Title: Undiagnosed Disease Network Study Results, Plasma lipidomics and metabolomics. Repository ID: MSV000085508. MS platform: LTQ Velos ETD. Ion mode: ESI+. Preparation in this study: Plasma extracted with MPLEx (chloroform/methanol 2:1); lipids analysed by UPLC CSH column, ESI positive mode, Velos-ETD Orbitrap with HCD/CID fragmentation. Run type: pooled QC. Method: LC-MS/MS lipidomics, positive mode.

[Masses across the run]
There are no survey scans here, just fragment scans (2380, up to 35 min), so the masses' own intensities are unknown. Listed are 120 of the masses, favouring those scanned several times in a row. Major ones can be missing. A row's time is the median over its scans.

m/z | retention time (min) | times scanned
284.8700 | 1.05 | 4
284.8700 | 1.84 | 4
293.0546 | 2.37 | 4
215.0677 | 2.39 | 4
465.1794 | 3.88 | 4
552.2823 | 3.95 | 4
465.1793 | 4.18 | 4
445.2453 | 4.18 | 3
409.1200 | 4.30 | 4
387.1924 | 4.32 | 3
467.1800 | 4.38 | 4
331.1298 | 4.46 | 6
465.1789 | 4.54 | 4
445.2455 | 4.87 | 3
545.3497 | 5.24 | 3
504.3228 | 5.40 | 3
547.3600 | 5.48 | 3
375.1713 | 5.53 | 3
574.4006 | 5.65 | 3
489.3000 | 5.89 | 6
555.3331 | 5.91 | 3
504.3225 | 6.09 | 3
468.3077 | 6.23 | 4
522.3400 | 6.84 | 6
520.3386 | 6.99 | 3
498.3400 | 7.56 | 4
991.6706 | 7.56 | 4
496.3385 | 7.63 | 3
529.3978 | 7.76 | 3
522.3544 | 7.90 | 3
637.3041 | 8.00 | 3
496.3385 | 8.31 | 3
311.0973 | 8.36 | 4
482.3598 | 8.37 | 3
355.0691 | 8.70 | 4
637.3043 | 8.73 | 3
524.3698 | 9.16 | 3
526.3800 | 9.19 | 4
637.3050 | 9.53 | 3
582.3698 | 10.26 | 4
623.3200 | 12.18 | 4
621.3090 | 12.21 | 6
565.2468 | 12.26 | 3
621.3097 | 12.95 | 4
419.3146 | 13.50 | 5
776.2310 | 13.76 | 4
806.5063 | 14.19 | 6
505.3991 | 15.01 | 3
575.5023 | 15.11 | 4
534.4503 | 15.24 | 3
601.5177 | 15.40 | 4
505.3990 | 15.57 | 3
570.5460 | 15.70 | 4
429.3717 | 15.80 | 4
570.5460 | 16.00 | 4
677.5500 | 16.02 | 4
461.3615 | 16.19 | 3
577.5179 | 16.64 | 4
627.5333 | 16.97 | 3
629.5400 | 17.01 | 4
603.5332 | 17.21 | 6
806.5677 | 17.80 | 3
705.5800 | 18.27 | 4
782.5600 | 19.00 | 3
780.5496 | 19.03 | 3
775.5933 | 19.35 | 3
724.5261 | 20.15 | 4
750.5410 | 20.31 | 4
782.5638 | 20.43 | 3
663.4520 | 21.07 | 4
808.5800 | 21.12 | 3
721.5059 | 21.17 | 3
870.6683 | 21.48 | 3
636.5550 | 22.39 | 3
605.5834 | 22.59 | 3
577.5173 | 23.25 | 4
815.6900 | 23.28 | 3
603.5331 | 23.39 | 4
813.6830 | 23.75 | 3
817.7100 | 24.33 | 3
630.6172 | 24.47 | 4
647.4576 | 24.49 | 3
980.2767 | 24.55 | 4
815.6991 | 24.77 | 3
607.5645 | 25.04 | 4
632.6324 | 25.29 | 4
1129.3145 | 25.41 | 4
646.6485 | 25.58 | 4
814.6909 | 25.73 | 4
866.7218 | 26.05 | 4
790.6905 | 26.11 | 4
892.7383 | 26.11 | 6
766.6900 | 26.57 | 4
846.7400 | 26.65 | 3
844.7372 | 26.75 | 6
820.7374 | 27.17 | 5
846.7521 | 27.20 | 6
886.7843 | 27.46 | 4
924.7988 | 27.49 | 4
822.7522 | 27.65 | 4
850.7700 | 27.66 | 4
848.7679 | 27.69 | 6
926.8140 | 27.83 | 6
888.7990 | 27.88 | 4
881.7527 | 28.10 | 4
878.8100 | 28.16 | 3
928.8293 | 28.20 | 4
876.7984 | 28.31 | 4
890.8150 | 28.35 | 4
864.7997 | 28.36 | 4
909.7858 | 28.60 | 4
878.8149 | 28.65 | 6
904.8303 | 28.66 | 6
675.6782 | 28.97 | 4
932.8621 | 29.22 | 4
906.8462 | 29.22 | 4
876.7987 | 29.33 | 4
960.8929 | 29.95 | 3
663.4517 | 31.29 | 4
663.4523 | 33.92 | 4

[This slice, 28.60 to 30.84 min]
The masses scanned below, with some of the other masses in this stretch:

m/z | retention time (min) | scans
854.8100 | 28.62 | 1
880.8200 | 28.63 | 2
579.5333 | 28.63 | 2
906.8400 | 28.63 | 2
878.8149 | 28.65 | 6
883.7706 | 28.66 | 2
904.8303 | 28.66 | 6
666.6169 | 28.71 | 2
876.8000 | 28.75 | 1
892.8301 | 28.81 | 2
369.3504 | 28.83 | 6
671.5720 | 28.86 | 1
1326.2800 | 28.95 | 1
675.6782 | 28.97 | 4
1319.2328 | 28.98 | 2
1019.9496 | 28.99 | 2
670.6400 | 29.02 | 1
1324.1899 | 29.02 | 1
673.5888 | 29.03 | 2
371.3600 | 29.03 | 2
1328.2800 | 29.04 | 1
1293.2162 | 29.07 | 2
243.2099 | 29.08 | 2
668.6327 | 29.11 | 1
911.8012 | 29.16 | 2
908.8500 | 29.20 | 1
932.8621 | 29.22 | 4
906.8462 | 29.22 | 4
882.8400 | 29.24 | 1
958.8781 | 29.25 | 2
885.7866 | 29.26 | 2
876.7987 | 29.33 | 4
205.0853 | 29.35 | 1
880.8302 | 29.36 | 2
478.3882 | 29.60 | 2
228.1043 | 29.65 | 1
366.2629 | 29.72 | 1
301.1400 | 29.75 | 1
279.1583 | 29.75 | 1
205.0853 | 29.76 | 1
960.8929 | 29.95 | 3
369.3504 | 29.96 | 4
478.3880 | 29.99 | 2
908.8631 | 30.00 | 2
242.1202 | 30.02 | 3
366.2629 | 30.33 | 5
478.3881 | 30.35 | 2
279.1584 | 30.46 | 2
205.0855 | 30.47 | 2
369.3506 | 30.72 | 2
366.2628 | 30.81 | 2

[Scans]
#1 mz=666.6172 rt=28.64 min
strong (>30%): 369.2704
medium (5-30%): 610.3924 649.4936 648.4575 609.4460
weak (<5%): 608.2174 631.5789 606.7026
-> The ion is C45H80NO2+. This scan alone may not settle the call. Much of the strong signal is not assigned to this ion.

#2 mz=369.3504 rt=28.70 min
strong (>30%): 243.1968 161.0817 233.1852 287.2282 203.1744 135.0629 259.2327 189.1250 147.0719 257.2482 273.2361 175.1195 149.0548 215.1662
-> The ion is C27H45+. This scan alone may not settle the call. Much of the strong signal is not assigned to this ion.

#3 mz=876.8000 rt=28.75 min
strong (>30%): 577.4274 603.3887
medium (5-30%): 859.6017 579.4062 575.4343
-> Best ion formula, uncertain: C55H106NO6+. Much of the strong signal is not assigned to this ion.

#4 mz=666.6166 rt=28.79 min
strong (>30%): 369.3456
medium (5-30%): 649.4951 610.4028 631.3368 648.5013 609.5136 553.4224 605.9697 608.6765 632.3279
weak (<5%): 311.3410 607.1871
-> Best ion formula, uncertain: C45H80NO2+. Much of the strong signal is not assigned to this ion.

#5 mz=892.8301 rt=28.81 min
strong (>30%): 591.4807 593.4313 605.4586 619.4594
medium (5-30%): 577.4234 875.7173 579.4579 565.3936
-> Best ion formula, uncertain: C56H110NO6+. Much of the strong signal is not assigned to this ion.

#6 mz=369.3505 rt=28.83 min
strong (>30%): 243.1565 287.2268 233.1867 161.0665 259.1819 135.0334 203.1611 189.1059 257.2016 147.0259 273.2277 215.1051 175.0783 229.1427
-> Best ion formula, uncertain: C27H45+. This scan alone may not settle the call. Much of the strong signal is not assigned to this ion.

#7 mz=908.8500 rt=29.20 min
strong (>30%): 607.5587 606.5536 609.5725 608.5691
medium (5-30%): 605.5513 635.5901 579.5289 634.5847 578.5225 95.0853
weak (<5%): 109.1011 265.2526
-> Best ion formula, uncertain: C57H112NO6+. The selected precursor is its M+2 isotope peak.

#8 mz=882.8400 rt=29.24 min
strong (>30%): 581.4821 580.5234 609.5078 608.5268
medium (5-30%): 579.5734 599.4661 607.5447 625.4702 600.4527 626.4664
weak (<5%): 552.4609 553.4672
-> Best ion formula, uncertain: C55H110NO6+. The selected precursor is its M+2 isotope peak.

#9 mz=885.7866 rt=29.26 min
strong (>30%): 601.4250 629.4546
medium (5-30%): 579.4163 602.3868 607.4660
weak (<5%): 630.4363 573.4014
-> The ion is C55H106NaO6+. This scan alone may not settle the call. Much of the strong signal is not assigned to this ion.

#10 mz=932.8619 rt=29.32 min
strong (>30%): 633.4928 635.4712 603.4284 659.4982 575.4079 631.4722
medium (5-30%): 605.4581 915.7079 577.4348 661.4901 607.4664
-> Best ion formula, uncertain: C59H114NO6+. Much of the strong signal is not assigned to this ion.

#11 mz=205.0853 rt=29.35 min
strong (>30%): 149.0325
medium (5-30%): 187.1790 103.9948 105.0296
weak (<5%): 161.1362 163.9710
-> Best ion formula, uncertain: C12H13O3+. This scan alone may not settle the call. Much of the strong signal is not assigned to this ion.

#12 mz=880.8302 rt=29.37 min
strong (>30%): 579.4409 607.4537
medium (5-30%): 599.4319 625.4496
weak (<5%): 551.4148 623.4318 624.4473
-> Best ion formula, uncertain: C55H110NO6+. Much of the strong signal is not assigned to this ion.

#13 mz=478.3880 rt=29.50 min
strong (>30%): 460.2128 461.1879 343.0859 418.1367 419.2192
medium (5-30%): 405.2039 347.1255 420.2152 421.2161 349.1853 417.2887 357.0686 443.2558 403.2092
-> Best ion formula, uncertain: C29H52NO4+. Much of the strong signal is not assigned to this ion.

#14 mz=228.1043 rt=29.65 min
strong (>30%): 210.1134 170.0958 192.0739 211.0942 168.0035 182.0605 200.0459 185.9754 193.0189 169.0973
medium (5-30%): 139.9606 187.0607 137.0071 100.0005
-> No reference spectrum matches. Formula: undetermined.

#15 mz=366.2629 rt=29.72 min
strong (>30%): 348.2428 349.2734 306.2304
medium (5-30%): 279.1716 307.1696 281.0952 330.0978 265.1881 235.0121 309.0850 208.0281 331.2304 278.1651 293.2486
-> Best ion formula, uncertain: C21H36NO4+. Much of the strong signal is not assigned to this ion.

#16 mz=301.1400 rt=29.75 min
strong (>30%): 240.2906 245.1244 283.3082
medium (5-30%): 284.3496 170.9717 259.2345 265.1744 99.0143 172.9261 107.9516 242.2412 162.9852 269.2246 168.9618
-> Best ion formula, uncertain: C16H22NaO4+. This scan alone may not settle the call.

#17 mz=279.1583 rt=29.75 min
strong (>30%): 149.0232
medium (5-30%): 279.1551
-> C16H23O4+; most likely C16H22O4 as [M+H]+. No structure assigned. Class: Benzene and substituted derivatives.
Fragment ions:
  m/z 149.0232 C8H5O3+ loss of C8H18O
Ranked candidates for C16H22O4 [M+H]+:
  Dibutyl phthalate, CCCCOC(=O)c1ccccc1C(=O)OCCCC, p=27%
  Diisobutyl phthalate, CC(C)COC(=O)c1ccccc1C(=O)OCC(C)C, p=7%
  Octyl hydrogen phthalate, CCCCCCCCOC(=O)c1ccccc1C(=O)O, p=7%
  not listed, p=59%

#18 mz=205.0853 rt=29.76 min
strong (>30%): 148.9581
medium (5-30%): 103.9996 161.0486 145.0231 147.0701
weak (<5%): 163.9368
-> The ion is C12H13O3+. This scan alone may not settle the call. Much of the strong signal is not assigned to this ion.

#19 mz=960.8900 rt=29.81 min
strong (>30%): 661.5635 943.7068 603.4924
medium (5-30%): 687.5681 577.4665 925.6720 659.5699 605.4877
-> The ion is C61H118NO6+. This scan alone may not settle the call. Much of the strong signal is not assigned to this ion.

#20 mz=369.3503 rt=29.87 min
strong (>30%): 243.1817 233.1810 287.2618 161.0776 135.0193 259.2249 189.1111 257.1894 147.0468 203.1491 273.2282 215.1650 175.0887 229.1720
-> The ion is C27H45+. This scan alone may not settle the call. Much of the strong signal is not assigned to this ion.

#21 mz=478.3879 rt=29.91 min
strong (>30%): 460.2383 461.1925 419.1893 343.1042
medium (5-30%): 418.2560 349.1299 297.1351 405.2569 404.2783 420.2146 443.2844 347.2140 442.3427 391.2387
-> Best ion formula, uncertain: C29H52NO4+. Much of the strong signal is not assigned to this ion.

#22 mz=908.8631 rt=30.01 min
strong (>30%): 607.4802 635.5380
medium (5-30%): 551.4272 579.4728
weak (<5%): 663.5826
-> The ion is C57H114NO6+. This scan alone may not settle the call. Much of the strong signal is not assigned to this ion.

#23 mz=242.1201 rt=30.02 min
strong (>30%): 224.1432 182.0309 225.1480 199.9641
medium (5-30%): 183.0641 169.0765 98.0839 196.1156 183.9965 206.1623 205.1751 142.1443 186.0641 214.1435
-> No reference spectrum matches. Formula: undetermined. Losses from the precursor: CH2O2 to 196.1156.

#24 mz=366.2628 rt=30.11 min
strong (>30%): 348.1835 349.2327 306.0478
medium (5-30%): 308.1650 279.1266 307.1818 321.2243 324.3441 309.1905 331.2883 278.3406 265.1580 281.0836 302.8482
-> Best ion formula, uncertain: C21H36NO4+. Much of the strong signal is not assigned to this ion.

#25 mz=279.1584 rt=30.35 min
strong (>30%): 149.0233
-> C16H23O4+; most likely C16H22O4 as [M+H]+. No structure assigned. Class: Benzene and substituted derivatives.
Fragment ions:
  m/z 149.0233 C8H5O3+ loss of C8H18O
Ranked candidates for C16H22O4 [M+H]+:
  Dibutyl phthalate, CCCCOC(=O)c1ccccc1C(=O)OCCCC, p=27%
  Diisobutyl phthalate, CC(C)COC(=O)c1ccccc1C(=O)OCC(C)C, p=6%
  Octyl hydrogen phthalate, CCCCCCCCOC(=O)c1ccccc1C(=O)O, p=5%
  not listed, p=62%

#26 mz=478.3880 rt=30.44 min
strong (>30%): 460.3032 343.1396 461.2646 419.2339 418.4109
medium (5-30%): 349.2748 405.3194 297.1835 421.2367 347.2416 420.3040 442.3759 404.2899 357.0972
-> Best ion formula, uncertain: C29H52NO4+. Much of the strong signal is not assigned to this ion.

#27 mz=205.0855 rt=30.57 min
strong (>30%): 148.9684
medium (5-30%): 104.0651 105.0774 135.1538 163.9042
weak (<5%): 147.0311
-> Best ion formula, uncertain: C12H13O3+. This scan alone may not settle the call. Much of the strong signal is not assigned to this ion.

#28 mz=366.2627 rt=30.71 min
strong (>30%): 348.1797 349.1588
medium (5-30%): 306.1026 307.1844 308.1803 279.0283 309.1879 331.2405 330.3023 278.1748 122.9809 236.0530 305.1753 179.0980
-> Best ion formula, uncertain: C21H36NO4+. This scan alone may not settle the call. Much of the strong signal is not assigned to this ion.

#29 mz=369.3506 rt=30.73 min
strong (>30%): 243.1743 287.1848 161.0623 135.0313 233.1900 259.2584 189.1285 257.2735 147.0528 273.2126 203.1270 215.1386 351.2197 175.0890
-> The ion is C27H45+. This scan alone may not settle the call. Much of the strong signal is not assigned to this ion.

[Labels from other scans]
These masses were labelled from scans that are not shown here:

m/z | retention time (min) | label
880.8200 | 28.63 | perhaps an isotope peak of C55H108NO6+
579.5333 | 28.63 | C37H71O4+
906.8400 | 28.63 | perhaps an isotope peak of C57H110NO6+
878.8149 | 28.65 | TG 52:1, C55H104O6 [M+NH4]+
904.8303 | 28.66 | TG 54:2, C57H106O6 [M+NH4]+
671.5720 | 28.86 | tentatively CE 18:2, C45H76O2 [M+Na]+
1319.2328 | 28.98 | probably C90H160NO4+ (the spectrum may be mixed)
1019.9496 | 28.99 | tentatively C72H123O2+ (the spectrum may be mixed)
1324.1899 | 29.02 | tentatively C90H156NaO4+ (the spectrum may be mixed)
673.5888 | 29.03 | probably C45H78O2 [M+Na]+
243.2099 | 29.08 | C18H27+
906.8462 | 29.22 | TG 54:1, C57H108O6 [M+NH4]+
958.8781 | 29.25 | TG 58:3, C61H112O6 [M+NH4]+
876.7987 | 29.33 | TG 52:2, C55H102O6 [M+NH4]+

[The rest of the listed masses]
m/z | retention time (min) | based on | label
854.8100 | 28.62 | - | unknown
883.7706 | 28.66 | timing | probably [M+Na]+ of the molecule that gives 878.8149 (TG 52:1)
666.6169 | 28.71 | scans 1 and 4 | probably C45H80NO2+ (the spectrum may be mixed)
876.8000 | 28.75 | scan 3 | tentatively C55H106NO6+ (the spectrum may be mixed)
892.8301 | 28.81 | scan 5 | tentatively C56H110NO6+ (the spectrum may be mixed)
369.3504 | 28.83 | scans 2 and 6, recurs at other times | probably C27H45+ (the spectrum may be mixed) (perhaps background, or a peak's tail)
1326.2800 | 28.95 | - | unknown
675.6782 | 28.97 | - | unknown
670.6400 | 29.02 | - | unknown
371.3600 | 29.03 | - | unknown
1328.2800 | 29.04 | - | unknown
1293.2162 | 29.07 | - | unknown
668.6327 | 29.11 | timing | probably [M+NH4]+ of the molecule that gives 673.5888 (C45H78O2)
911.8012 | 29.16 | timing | probably [M+Na]+ of the molecule that gives 906.8462 (TG 54:1)
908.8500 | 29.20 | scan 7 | perhaps an isotope peak of C57H112NO6+
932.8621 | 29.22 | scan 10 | tentatively C59H114NO6+ (the spectrum may be mixed)
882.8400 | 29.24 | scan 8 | perhaps an isotope peak of C55H110NO6+
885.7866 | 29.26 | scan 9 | probably C55H106NaO6+ (the spectrum may be mixed)
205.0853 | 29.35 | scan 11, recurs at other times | tentatively C12H13O3+ (the spectrum may be mixed) (perhaps background, or a peak's tail)
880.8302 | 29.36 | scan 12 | tentatively C55H110NO6+ (the spectrum may be mixed)
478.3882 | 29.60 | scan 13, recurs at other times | tentatively C29H52NO4+ (the spectrum may be mixed) (perhaps background, or a peak's tail)
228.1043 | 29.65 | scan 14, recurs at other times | unknown (perhaps background, or a peak's tail)
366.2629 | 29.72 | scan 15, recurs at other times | tentatively C21H36NO4+ (the spectrum may be mixed) (perhaps background, or a peak's tail)
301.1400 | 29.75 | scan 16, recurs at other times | tentatively C16H22NaO4+ (perhaps background, or a peak's tail)
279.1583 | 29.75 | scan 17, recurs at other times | probably C16H22O4 [M+H]+ (perhaps background, or a peak's tail)
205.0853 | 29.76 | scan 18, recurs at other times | probably C12H13O3+ (the spectrum may be mixed) (perhaps background, or a peak's tail)
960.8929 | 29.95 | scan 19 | probably C61H118NO6+ (the spectrum may be mixed)
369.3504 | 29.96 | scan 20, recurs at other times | probably C27H45+ (the spectrum may be mixed) (perhaps background, or a peak's tail)
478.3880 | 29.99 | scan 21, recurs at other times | tentatively C29H52NO4+ (the spectrum may be mixed) (perhaps background, or a peak's tail)
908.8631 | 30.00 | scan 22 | probably C57H114NO6+ (the spectrum may be mixed)
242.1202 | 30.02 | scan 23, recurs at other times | unknown (perhaps background, or a peak's tail)
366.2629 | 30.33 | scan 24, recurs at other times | tentatively C21H36NO4+ (the spectrum may be mixed) (perhaps background, or a peak's tail)
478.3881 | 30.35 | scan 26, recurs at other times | tentatively C29H52NO4+ (the spectrum may be mixed) (perhaps background, or a peak's tail)
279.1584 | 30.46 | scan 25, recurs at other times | probably C16H22O4 [M+H]+ (perhaps background, or a peak's tail)
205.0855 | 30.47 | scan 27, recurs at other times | tentatively C12H13O3+ (the spectrum may be mixed) (perhaps background, or a peak's tail)
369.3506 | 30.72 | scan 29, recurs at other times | probably C27H45+ (the spectrum may be mixed) (perhaps background, or a peak's tail)
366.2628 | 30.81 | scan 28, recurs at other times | tentatively C21H36NO4+ (the spectrum may be mixed) (perhaps background, or a peak's tail)

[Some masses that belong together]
- At 28.65 min, 2 masses probably come from one molecule, TG 52:1 (C55H104O6): 878.8149 [M+NH4]+ and 883.7706 [M+Na]+.
- At 29.03 min, 2 masses probably come from one molecule, C45H78O2: 673.5888 [M+Na]+ and 668.6327 [M+NH4]+.
- At 29.22 min, 2 masses probably come from one molecule, TG 54:1 (C57H108O6): 906.8462 [M+NH4]+ and 911.8012 [M+Na]+.